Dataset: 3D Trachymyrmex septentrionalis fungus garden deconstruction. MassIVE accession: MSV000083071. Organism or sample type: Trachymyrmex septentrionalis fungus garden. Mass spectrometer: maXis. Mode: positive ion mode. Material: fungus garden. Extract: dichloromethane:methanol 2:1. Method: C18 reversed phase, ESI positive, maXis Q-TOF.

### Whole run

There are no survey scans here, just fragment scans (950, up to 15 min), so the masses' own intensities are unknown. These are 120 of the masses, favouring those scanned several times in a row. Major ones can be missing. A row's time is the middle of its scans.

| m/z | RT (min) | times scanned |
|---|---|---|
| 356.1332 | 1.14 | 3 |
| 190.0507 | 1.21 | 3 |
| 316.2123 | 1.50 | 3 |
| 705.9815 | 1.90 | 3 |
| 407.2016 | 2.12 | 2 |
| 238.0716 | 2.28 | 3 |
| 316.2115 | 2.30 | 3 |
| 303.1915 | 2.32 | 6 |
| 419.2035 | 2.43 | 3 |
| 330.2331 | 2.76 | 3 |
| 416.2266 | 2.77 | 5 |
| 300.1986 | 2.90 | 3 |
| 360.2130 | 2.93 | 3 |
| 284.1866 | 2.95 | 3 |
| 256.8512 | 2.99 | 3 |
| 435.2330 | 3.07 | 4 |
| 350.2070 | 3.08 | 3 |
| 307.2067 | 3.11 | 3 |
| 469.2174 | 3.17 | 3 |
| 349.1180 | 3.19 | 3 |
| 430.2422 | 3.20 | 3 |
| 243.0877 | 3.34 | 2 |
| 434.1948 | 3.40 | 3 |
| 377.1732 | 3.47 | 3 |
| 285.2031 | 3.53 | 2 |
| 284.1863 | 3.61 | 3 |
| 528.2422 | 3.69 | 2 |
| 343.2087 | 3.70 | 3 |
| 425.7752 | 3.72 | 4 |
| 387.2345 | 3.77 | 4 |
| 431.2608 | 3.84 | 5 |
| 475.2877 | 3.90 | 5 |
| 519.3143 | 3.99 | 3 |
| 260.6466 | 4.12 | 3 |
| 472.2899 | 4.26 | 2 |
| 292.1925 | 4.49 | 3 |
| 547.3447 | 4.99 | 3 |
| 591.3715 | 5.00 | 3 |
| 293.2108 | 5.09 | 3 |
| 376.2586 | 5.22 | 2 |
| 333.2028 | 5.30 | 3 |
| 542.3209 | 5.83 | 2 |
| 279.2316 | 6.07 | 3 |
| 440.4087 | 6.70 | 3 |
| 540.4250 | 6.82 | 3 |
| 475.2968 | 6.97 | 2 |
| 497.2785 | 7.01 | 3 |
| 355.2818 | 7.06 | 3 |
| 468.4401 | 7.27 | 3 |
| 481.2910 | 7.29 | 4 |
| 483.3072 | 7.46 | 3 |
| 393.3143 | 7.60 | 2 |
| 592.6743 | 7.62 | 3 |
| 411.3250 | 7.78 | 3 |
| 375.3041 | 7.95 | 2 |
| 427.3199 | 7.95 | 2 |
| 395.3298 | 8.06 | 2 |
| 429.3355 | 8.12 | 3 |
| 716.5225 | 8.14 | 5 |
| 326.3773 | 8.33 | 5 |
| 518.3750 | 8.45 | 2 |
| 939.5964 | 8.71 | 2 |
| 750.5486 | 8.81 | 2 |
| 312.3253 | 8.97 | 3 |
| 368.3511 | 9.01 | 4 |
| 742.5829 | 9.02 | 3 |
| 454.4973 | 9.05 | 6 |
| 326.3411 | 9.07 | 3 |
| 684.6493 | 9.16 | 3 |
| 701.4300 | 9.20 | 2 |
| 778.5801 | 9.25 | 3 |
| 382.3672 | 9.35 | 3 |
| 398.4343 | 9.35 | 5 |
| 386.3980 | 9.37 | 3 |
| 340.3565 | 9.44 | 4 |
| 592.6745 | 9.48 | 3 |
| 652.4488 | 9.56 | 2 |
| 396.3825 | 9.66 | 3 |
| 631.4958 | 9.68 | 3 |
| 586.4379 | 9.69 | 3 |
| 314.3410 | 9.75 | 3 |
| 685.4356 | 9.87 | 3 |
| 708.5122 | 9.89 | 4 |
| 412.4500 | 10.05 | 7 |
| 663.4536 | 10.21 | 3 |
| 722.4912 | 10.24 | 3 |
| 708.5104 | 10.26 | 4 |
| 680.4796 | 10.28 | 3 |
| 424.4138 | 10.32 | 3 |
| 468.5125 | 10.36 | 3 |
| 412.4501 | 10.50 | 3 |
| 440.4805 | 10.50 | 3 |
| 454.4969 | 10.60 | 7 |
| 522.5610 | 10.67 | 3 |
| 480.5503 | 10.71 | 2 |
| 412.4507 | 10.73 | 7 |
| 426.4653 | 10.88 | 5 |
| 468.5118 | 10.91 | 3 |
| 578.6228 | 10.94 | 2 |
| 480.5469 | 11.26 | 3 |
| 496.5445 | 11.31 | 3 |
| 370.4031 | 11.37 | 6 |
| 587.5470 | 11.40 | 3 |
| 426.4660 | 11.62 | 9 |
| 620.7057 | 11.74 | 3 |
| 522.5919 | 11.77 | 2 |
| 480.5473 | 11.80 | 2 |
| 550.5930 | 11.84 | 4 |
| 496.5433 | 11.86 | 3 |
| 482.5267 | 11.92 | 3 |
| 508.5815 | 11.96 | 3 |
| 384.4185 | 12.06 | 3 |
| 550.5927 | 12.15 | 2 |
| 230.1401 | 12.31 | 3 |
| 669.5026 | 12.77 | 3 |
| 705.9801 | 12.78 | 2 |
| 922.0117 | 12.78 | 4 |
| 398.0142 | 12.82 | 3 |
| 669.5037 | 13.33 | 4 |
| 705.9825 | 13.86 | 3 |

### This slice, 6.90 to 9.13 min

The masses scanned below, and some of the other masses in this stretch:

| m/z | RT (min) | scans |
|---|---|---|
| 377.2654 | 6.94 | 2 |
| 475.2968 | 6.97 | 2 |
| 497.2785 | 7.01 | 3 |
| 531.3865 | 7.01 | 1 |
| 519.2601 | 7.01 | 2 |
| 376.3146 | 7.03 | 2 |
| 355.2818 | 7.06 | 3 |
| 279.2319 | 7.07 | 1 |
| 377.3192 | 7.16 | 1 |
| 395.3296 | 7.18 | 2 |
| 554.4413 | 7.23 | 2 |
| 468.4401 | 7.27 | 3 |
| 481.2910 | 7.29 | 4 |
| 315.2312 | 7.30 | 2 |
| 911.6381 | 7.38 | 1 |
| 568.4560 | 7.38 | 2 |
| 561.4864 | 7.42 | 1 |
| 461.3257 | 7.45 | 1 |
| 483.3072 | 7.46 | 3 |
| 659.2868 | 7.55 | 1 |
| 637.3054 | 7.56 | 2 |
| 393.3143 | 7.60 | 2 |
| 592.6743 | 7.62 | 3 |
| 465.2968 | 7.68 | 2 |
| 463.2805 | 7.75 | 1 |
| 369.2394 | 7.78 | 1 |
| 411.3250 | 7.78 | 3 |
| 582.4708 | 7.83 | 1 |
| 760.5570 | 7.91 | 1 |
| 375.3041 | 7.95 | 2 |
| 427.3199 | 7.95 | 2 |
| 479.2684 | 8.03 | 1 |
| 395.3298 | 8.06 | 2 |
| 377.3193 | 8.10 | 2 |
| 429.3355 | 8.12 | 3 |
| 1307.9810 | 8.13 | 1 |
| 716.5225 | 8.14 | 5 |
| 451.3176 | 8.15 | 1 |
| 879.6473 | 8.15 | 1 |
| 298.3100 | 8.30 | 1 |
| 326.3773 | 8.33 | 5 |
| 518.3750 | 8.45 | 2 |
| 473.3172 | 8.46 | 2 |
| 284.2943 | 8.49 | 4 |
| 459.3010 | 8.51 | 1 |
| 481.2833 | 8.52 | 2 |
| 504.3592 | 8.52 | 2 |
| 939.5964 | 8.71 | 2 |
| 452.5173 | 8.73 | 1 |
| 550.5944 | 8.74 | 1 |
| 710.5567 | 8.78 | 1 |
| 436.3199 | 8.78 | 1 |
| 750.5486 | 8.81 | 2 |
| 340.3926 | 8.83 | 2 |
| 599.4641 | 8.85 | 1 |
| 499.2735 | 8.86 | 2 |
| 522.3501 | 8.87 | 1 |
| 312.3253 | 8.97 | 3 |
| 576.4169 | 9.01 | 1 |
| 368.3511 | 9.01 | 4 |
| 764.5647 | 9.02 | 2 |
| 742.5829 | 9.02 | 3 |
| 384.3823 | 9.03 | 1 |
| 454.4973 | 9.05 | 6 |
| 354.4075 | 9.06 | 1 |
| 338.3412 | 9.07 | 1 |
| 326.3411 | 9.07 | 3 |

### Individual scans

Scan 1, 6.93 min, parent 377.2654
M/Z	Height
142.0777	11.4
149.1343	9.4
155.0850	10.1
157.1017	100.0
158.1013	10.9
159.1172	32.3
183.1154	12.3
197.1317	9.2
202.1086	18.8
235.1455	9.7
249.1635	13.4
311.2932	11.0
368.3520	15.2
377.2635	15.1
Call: Probably MG 18:2, C21H38O4, as [M+Na]+. This ion alone may not settle the call. (p = 0.90).
Peaks:
- 142.0777: C11H10+•
- 155.0850: C12H11+
- 157.1017: C12H13+
- 159.1172: C12H15+
- 377.2635: C21H38NaO4+ (precursor)

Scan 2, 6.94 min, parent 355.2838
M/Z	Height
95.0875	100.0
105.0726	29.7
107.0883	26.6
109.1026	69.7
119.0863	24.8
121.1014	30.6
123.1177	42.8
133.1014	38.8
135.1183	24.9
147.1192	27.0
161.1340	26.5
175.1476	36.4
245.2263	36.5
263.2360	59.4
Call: The ion is C21H39O4+. (p = 1.00).
Peaks:
- 109.1026: C8H13+
- 119.0863: C9H11+
- 121.1014: C9H13+
- 123.1177: C9H15+
- 133.1014: C10H13+
- 135.1183: C10H15+
- 161.1340: C12H17+
- 175.1476: C13H19+
- 245.2263: C18H29+

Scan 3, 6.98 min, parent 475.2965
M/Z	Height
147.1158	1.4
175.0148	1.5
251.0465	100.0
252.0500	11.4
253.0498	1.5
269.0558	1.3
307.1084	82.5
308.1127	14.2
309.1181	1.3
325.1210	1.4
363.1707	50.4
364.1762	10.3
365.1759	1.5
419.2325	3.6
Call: Ion C28H44O4P+, likely [M+H]+ of C28H43O4P; structure open. (p = 0.90).
Peaks:
- 251.0465: C12H12O4P+
- 307.1084: C16H20O4P+ (loss of C12H24)

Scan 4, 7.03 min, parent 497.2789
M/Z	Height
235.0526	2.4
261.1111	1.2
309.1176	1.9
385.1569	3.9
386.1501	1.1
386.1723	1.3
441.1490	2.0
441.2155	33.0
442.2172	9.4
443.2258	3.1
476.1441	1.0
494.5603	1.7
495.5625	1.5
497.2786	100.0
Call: Elutes with scan 3, and the two masses fit one molecule, C28H43O4P, as [M+H]+ there and [M+Na]+ here. From this scan alone: [M+H]+ of C24H40N4O5S; best candidate, uncertain: Cc1c(C)c(S(=O)(=O)NC(N)=NCCCC(N)C(=O)OC(C)(C)C)c(C)c2c1OC(C)(C)CC2. A better scan would help confirm this. (p = 0.54).
Candidates for C24H40N4O5S [M+H]+, with the chance of each:
- 0.54 Cc1c(C)c(S(=O)(=O)NC(N)=NCCCC(N)C(=O)OC(C)(C)C)c(C)c2c1OC(C)(C)CC2
- 0.46 other
Peaks:
- 309.1176: C16H21O4S+ (loss of C8H20N4O)
- 385.1569: C16H25N4O5S+ (loss of C8H16)
- 441.2155: C20H33N4O5S+ (loss of C4H8)
- 497.2786: C24H41N4O5S+ (precursor)

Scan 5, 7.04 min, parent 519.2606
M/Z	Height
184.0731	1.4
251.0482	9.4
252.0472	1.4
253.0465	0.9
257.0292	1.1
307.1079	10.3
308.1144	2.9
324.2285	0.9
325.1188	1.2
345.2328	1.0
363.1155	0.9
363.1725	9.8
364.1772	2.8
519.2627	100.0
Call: Elutes with scan 4, and the two masses fit one molecule, C24H40N4O5S, as [M+H]+ there and [M+Na]+ here. So this ion is probably C24H40N4NaO5S+.

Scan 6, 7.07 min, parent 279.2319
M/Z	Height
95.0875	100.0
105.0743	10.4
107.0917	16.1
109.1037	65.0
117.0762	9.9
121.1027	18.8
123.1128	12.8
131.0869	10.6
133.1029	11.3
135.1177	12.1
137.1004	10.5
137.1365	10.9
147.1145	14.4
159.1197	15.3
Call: The ion is C18H31O2+. A better scan would help confirm this. Some main peaks are unassigned, so the spectrum may be mixed.

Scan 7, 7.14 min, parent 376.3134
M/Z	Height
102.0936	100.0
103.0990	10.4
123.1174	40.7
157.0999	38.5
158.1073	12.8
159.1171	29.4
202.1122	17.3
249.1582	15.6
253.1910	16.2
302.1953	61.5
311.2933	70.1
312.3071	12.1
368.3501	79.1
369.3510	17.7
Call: By mass alone: 159.1171 C12H15+, 123.1174 C9H15+.

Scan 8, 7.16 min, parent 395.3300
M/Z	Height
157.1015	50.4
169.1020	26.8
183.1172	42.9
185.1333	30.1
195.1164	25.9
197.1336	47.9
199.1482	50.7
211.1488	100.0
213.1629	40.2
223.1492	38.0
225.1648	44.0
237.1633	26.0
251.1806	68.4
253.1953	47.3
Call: The ion is C28H43O+. (p = 1.00).
Candidates, with the chance of each:
- 0.16 Cerevisterol, CC(C)C(C)C=CC(C)C1CCC2C3=CC(O)C4(O)CC(O)CCC4(C)C3CCC21C as [M+H-2H2O]+
- 0.14 ergosta-5,7,22,24(28)-tetraen-3beta-ol, C=C(C=CC(C)C1CCC2C3=CC=C4CC(O)CCC4(C)C3CCC21C)C(C)C as [M+H]+
- 0.06 2beta,3beta,12alpha-trihydroxyergosta-7,22-diene, CC(C)C(C)C=CC(C)C1CCC2C3=CCC4CC(O)C(O)CC4(C)C3CC(O)C21C as [M+H-2H2O]+
- 0.64 other
Peaks:
- 157.1015: C12H13+
- 169.1020: C13H13+
- 183.1172: C14H15+
- 185.1333: C14H17+
- 195.1164: C15H15+
- 197.1336: C15H17+ (loss of C13H26O)
- 199.1482: C15H19+ (loss of C13H24O)
- 211.1488: C16H19+ (loss of C12H24O)
- 223.1492: C17H19+ (loss of C11H24O)
- 225.1648: C17H21+ (loss of C11H22O)
- 237.1633: C18H21+ (loss of C10H22O)
- 251.1806: C19H23+ (loss of C9H20O)
- 253.1953: C19H25+ (loss of C9H18O)

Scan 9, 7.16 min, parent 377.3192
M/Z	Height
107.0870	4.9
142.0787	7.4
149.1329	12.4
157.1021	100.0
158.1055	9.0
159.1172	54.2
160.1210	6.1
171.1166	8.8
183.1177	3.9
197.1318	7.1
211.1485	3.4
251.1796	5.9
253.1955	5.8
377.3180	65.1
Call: Candidate ion formulas, none certain: C28H41+ 0.71. If C28H41+: fragments: 253.1955 C19H25+, 251.1796 C19H23+, 197.1318 C15H17+, 171.1166 C13H15+, 159.1172 C12H15+, 157.1021 C12H13+, 149.1329 C11H17+.

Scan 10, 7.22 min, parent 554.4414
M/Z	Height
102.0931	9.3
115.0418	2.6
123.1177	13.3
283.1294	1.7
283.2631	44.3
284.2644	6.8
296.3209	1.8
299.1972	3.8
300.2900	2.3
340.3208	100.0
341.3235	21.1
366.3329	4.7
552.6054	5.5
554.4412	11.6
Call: The ion is C32H60NO6+. (p = 0.96).
Peaks:
- 123.1177: C9H15+
- 283.2631: C18H35O2+
- 340.3208: C21H42NO2+
- 554.4412: C32H60NO6+ (precursor)

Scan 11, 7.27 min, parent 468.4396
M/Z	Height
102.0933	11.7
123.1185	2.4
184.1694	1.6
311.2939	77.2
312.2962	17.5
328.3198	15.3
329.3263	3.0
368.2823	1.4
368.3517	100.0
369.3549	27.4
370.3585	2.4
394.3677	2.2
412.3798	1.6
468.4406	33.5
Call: [M+H]+ of C29H57NO3; a weak lead is CCCCCCCCCCCCCCCCCC(=O)OCCN1C(C)(C)CC(O)CC1(C)C or something close to it. (p = 0.63). Likely class: Fatty Acyls.
Peaks:
- 311.2939: C20H39O2+ (loss of C9H19NO)
- 368.3517: C23H46NO2+ (loss of C6H12O)
- 468.4406: C29H58NO3+ (precursor)

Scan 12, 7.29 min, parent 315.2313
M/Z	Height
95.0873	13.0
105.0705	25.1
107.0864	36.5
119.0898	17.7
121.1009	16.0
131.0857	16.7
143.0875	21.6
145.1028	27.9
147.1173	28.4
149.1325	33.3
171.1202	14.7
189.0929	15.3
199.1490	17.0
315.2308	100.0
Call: The ion is C21H31O2+. (p = 1.00).
Peaks:
- 105.0705: C8H9+
- 107.0864: C8H11+
- 121.1009: C9H13+ (loss of C12H18O2)
- 131.0857: C10H11+ (loss of C11H20O2)
- 145.1028: C11H13+ (loss of C10H18O2)
- 147.1173: C11H15+ (loss of C10H16O2)
- 149.1325: C11H17+ (loss of C10H14O2)
- 189.0929: C12H13O2+ (loss of C9H18)
- 199.1490: C15H19+ (loss of C6H12O2)
- 315.2308: C21H31O2+ (precursor)

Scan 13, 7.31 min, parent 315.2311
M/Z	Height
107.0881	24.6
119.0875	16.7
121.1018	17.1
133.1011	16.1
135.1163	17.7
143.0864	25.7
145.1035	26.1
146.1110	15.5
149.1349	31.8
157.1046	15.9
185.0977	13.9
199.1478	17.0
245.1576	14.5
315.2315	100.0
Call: The ion is C21H31O2+.

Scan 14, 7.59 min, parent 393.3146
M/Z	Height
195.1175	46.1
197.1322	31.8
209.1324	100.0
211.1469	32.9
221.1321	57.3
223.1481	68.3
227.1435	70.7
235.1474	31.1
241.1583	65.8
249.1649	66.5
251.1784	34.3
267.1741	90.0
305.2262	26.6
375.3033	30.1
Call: Ion formula probably C28H41O+. (p = 0.80).
Peaks:
- 195.1175: C15H15+ (loss of C13H26O)
- 197.1322: C15H17+ (loss of C13H24O)
- 209.1324: C16H17+ (loss of C12H24O)
- 221.1321: C17H17+ (loss of C11H24O)
- 223.1481: C17H19+ (loss of C11H22O)
- 227.1435: C16H19O+ (loss of C12H22)
- 235.1474: C18H19+ (loss of C10H22O)
- 241.1583: C17H21O+ (loss of C11H20)
- 249.1649: C19H21+ (loss of C9H20O)
- 267.1741: C19H23O+ (loss of C9H18)
- 305.2262: C23H29+ (loss of C5H12O)

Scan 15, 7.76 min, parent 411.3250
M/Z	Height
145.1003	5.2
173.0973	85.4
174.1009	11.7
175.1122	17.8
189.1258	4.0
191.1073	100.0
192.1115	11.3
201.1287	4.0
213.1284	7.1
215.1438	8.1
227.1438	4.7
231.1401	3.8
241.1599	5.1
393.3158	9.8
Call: The ion is C28H43O2+. (p = 1.00).
Peaks:
- 173.0973: C12H13O+
- 175.1122: C12H15O+
- 191.1073: C12H15O2+
- 213.1284: C15H17O+ (loss of C13H26O)
- 215.1438: C15H19O+ (loss of C13H24O)
- 227.1438: C16H19O+ (loss of C12H24O)
- 241.1599: C17H21O+ (loss of C11H22O)
- 393.3158: C28H41O+ (loss of H2O)

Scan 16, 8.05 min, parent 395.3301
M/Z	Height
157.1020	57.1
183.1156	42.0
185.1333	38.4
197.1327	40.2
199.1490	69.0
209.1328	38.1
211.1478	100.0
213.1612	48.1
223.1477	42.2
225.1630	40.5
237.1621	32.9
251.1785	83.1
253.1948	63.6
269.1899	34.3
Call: The ion is C28H43O+. (p = 1.00).
Candidates, with the chance of each:
- 0.21 Cerevisterol, CC(C)C(C)C=CC(C)C1CCC2C3=CC(O)C4(O)CC(O)CCC4(C)C3CCC21C as [M+H-2H2O]+
- 0.14 ergosta-5,7,22,24(28)-tetraen-3beta-ol, C=C(C=CC(C)C1CCC2C3=CC=C4CC(O)CCC4(C)C3CCC21C)C(C)C as [M+H]+
- 0.06 2beta,3beta,12alpha-trihydroxyergosta-7,22-diene, CC(C)C(C)C=CC(C)C1CCC2C3=CCC4CC(O)C(O)CC4(C)C3CC(O)C21C as [M+H-2H2O]+
- 0.59 other
Peaks:
- 157.1020: C12H13+
- 185.1333: C14H17+
- 197.1327: C15H17+ (loss of C13H26O)
- 199.1490: C15H19+ (loss of C13H24O)
- 209.1328: C16H17+ (loss of C12H26O)
- 211.1478: C16H19+ (loss of C12H24O)
- 223.1477: C17H19+ (loss of C11H24O)
- 225.1630: C17H21+ (loss of C11H22O)
- 253.1948: C19H25+ (loss of C9H18O)
- 269.1899: C19H25O+ (loss of C9H18)

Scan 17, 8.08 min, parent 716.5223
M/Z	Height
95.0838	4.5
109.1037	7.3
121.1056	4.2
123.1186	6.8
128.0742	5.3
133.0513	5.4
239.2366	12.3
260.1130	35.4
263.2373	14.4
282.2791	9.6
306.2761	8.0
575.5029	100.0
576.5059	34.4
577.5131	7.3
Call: Lipid: PE 34:2 (C39H74NO8P, [M+H]+). Sum composition; the individual chains are not resolved.
Peaks:
- 239.2366: C16H31O+
- 263.2373: C18H31O+
- 282.2791: C18H36NO+
- 575.5029: C37H67O4+ (loss of C2H8NO4P)

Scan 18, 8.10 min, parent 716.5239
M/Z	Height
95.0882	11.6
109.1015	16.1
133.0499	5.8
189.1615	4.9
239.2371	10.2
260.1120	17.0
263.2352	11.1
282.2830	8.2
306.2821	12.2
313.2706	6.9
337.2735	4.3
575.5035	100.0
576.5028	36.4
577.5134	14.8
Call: Level 3: PE 34:2 | C39H74NO8P | [M+H]+.
Peaks:
- 109.1015: C8H13+
- 133.0499: C5H9O4+
- 239.2371: C16H31O+
- 306.2821: C20H36NO+
- 337.2735: C21H37O3+
- 575.5035: C37H67O4+ (loss of C2H8NO4P)
- 576.5028: C36H66NO4+ (loss of C3H9O4P)

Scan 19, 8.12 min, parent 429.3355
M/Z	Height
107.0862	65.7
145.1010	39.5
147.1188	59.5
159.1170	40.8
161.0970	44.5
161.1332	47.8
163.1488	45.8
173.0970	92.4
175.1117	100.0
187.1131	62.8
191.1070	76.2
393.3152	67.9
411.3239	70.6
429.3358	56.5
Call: Ion C28H45O3+, likely [M+H]+ of C28H44O3; structure open. (p = 0.77).
Candidates for C28H44O3 [M+H]+, with the chance of each:
- 0.30 Ergosterol peroxide, CC(C)C(C)C=CC(C)C1CCC2C1(C)CCC1C23C=CC2(CC(O)CCC12C)OO3
- 0.09 CC(C)CC=CC(C)C1CCC2C1(C)CCC1C23C=CC2(CC(C)(O)CCC12C)OO3
- 0.04 CC(C)C(C)C=CC(C)C1CCC2(C)C1CCC1C3(C)CCC(O)CC34C=CC12OO4
- 0.57 other
Peaks:
- 107.0862: C8H11+
- 145.1010: C11H13+
- 159.1170: C12H15+
- 161.0970: C11H13O+
- 161.1332: C12H17+
- 163.1488: C12H19+
- 173.0970: C12H13O+
- 175.1117: C12H15O+
- 187.1131: C13H15O+
- 191.1070: C12H15O2+
- 393.3152: C28H41O+ (loss of 2 H2O)
- 429.3358: C28H45O3+ (precursor)

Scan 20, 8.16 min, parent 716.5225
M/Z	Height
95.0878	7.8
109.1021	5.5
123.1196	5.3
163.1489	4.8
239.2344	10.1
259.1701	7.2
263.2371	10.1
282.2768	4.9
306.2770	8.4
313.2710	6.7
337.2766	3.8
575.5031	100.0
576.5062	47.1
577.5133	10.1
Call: Fragments are those of a phosphatidylethanolamine. Mass fits PE 34:2, C39H74NO8P, as [M+H]+.
Peaks:
- 109.1021: C8H13+
- 163.1489: C12H19+
- 259.1701: C17H23O2+
- 263.2371: C18H31O+
- 575.5031: C37H67O4+ (loss of C2H8NO4P)

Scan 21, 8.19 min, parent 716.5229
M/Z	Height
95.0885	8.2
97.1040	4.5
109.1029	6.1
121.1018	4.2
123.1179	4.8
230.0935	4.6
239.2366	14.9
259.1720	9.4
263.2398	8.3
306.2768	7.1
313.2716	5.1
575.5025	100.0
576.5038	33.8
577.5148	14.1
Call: [M+H]+ of PE 34:2, C39H74NO8P (rule-based lipid annotation). Sum composition; the individual chains are not resolved.
Peaks:
- 121.1018: C9H13+
- 123.1179: C9H15+
- 230.0935: C10H17NO3P+
- 239.2366: C16H31O+
- 259.1720: C17H23O2+
- 575.5025: C37H67O4+ (loss of C2H8NO4P)

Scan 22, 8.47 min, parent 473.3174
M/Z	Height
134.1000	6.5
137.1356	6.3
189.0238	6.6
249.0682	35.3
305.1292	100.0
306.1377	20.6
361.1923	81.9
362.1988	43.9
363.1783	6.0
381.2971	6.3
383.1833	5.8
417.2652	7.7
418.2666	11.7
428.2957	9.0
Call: Ion C29H46O3P+, likely [M+H]+ of C29H45O3P; structure open. (p = 0.90).
Candidates for C29H45O3P [M+H]+, with the chance of each:
- 0.25 CC(C)(C)c1ccc(OP(C)(=O)Oc2ccc(C(C)(C)C)cc2C(C)(C)C)c(C(C)(C)C)c1
- 0.14 bis(2,4-ditert-butylphenyl) methyl phosphite, COP(Oc1ccc(C(C)(C)C)cc1C(C)(C)C)Oc1ccc(C(C)(C)C)cc1C(C)(C)C
- 0.11 Cc1cc(C(C)(C)C)c(OP(O)Oc2ccc(C(C)(C)C)cc2C(C)(C)C)c(C(C)(C)C)c1
- 0.50 other
Peaks:
- 249.0682: C13H14O3P+
- 305.1292: C17H22O3P+ (loss of C12H24)
- 306.1377: C17H23O3P+•
- 361.1923: C21H30O3P+ (loss of C8H16)
- 418.2666: C25H39O3P+•

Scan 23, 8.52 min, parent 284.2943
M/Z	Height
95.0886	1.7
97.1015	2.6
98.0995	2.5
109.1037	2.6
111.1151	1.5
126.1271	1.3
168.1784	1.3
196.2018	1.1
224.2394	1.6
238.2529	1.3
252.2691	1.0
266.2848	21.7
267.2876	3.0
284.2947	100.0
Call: Ion C18H38NO+, likely [M+H]+ of C18H37NO; structure open. (p = 0.96).
Candidates for C18H37NO [M+H]+, with the chance of each:
- 0.32 N-octadecylidenehydroxylamine, CCCCCCCCCCCCCCCCCC=NO
- 0.13 N-octadecan-2-ylidenehydroxylamine, CCCCCCCCCCCCCCCCC(C)=NO
- 0.55 other
Peaks:
- 97.1015: C7H13+ (loss of C11H25NO)
- 126.1271: C8H16N+ (loss of C10H22O)
- 224.2394: C15H30N+ (loss of C3H8O)
- 238.2529: C16H32N+ (loss of C2H6O)
- 252.2691: C17H34N+ (loss of CH4O)
- 266.2848: C18H36N+ (loss of H2O)
- 284.2947: C18H38NO+ (precursor)

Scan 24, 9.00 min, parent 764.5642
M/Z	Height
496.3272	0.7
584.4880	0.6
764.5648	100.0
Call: Ion formula probably C42H79NNaO9+. (p = 0.64)

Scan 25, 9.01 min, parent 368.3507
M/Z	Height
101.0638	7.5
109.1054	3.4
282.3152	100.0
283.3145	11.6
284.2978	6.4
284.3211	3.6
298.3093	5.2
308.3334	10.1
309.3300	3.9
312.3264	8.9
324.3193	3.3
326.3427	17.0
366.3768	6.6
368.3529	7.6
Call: The ion is C23H46NO2+. (p = 0.99).
Peaks:
- 282.3152: C19H40N+ (loss of C4H6O2)
- 284.2978: C18H38NO+ (loss of C5H8O)
- 308.3334: C21H42N+ (loss of C2H4O2)
- 312.3264: C20H42NO+ (loss of C3H4O)
- 326.3427: C21H44NO+ (loss of C2H2O)
- 368.3529: C23H46NO2+ (precursor)

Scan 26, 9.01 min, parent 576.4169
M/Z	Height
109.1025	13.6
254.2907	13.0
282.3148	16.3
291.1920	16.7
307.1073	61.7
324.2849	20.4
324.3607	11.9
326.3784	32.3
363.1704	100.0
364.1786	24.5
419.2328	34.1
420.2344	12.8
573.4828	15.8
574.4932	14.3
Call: By mass alone: 109.1025 C8H13+.

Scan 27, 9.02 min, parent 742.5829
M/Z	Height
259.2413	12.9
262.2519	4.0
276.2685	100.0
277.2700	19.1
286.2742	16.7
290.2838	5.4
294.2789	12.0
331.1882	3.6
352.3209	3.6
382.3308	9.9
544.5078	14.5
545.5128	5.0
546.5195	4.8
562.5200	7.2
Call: [M+H]+ of HexCer 36:2;O3, C42H79NO9. (p = 0.96).
Peaks:
- 259.2413: C19H31+
- 276.2685: C19H34N+
- 286.2742: C17H36NO2+
- 290.2838: C20H36N+
- 294.2789: C19H36NO+
- 382.3308: C23H44NO3+
- 562.5200: C36H68NO3+ (loss of C6H12O6)

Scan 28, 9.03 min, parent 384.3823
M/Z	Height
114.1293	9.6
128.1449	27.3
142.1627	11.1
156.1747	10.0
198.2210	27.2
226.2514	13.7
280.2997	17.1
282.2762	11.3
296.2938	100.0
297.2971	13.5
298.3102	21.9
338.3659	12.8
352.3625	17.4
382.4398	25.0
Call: The ion is C24H50NO2+. A better scan would help confirm this. (p = 0.91).
Peaks:
- 128.1449: C8H18N+
- 156.1747: C10H22N+
- 198.2210: C13H28N+ (loss of C11H22O2)
- 280.2997: C19H38N+ (loss of C5H12O2)
- 296.2938: C19H38NO+ (loss of C5H12O)
- 298.3102: C19H40NO+ (loss of C5H10O)

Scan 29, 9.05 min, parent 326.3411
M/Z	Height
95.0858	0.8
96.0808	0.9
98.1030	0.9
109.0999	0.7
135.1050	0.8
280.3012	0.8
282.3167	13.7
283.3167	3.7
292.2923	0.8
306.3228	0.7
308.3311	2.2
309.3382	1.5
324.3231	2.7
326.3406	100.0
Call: Ion formula probably C21H44NO+. A better scan would help confirm this. (p = 0.83).
Peaks:
- 95.0858: C7H11+
- 96.0808: C6H10N+
- 280.3012: C19H38N+ (loss of C2H6O)
- 282.3167: C19H40N+ (loss of C2H4O)
- 308.3311: C21H42N+ (loss of H2O)
- 326.3406: C21H44NO+ (precursor)

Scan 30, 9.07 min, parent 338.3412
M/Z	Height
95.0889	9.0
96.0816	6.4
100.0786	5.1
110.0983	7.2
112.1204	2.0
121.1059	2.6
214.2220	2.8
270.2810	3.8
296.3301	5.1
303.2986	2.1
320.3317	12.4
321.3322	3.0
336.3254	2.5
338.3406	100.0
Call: The ion is C22H44NO+.

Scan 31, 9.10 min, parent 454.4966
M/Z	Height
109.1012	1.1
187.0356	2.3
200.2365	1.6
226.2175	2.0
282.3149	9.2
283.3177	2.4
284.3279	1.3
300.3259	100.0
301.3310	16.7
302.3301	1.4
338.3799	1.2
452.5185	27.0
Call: Ion formula probably C30H64NO+. (p = 0.81).
Peaks:
- 282.3149: C19H40N+ (loss of C11H24O)
- 300.3259: C19H42NO+ (loss of C11H22)

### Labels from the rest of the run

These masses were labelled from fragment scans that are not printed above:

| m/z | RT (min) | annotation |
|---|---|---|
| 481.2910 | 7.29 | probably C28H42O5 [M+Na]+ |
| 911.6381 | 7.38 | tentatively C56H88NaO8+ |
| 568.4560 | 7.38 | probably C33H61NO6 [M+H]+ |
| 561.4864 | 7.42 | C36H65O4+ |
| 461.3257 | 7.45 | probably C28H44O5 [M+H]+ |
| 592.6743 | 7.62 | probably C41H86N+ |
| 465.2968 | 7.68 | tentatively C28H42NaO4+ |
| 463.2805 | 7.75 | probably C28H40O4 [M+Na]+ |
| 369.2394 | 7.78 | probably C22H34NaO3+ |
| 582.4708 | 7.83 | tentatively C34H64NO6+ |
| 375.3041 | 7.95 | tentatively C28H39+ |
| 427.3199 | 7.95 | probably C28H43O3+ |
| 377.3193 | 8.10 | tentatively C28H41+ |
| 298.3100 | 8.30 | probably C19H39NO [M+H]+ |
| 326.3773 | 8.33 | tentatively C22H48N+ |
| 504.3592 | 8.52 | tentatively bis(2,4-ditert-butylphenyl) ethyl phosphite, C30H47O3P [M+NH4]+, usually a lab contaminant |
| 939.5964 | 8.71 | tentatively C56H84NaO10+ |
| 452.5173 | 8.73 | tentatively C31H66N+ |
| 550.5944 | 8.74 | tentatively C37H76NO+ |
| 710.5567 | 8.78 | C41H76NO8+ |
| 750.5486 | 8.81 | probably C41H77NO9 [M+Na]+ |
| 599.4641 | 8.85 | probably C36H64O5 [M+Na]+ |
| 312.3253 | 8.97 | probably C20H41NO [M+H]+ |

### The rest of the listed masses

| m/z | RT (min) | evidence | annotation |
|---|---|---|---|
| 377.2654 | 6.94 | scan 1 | likely MG 18:2, C21H38O4 [M+Na]+ |
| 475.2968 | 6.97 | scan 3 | probably C28H43O4P [M+H]+ |
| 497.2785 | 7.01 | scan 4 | tentatively Cc1c(C)c(S(=O)(=O)NC(N)=NCCCC(N)C(=O)OC(C)(C)C)c(C)c2c1OC(C)(C)CC2, C24H40N4O5S [M+H]+ |
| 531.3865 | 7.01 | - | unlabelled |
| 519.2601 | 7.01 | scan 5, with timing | probably [M+Na]+ of the molecule that gives 497.2785 (C24H40N4O5S) |
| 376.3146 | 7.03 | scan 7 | unlabelled |
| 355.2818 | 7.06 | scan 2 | C21H39O4+ |
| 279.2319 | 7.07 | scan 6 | probably C18H31O2+ (the spectrum may be mixed) |
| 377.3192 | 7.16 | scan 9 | unlabelled |
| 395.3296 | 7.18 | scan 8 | C28H43O+ |
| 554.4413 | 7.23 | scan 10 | C32H60NO6+ |
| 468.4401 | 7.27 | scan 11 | tentatively CCCCCCCCCCCCCCCCCC(=O)OCCN1C(C)(C)CC(O)CC1(C)C or an isomer, C29H57NO3 [M+H]+, usually a lab contaminant |
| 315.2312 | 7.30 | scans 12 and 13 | C21H31O2+ |
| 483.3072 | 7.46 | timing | probably [M+Na]+ of the molecule that gives 461.3257 (C28H44O5) |
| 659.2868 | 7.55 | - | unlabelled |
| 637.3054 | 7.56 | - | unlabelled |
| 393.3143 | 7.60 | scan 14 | tentatively C28H41O+ |
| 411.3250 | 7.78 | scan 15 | C28H43O2+ |
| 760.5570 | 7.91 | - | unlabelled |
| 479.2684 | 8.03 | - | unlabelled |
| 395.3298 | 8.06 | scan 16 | C28H43O+ |
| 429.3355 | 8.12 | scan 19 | probably C28H44O3 [M+H]+ |
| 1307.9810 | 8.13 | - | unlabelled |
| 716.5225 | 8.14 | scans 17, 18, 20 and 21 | PE 34:2, C39H74NO8P [M+H]+ |
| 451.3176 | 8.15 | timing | probably [M+Na]+ of the molecule that gives 429.3355 (C28H44O3) |
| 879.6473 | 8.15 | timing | probably [2M+Na]+ of the molecule that gives 429.3355 (C28H44O3) |
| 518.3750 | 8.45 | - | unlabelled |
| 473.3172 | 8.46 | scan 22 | probably C29H45O3P [M+H]+ |
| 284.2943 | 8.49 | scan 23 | probably C18H37NO [M+H]+ |
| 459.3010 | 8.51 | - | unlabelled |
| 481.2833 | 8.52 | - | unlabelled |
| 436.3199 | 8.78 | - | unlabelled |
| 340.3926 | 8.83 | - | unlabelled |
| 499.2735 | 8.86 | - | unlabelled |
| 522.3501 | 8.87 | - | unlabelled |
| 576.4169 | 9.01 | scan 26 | unlabelled |
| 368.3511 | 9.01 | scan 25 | C23H46NO2+ |
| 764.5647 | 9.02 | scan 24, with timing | probably [M+Na]+ of the molecule that gives 742.5829 (HexCer 36:2;O3) |
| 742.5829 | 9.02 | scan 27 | HexCer 36:2;O3, C42H79NO9 [M+H]+ |
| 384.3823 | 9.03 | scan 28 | probably C24H50NO2+ |
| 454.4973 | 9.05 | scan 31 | tentatively C30H64NO+ |
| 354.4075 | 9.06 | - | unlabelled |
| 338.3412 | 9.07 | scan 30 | probably C22H44NO+ |
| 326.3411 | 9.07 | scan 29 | tentatively C21H44NO+ |

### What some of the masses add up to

- At 7.01 min, 2 masses probably come from one molecule, tentatively Cc1c(C)c(S(=O)(=O)NC(N)=NCCCC(N)C(=O)OC(C)(C)C)c(C)c2c1OC(C)(C)CC2 (C24H40N4O5S): 497.2785 [M+H]+ and 519.2601 [M+Na]+.
- At 7.45 min, 2 masses probably come from one molecule, C28H44O5: 461.3257 [M+H]+ and 483.3072 [M+Na]+.
- At 8.12 min, 3 masses probably come from one molecule, C28H44O3: 429.3355 [M+H]+, 451.3176 [M+Na]+ and 879.6473 [2M+Na]+.
- At 9.02 min, 2 masses probably come from one molecule, HexCer 36:2;O3 (C42H79NO9): 742.5829 [M+H]+ and 764.5647 [M+Na]+.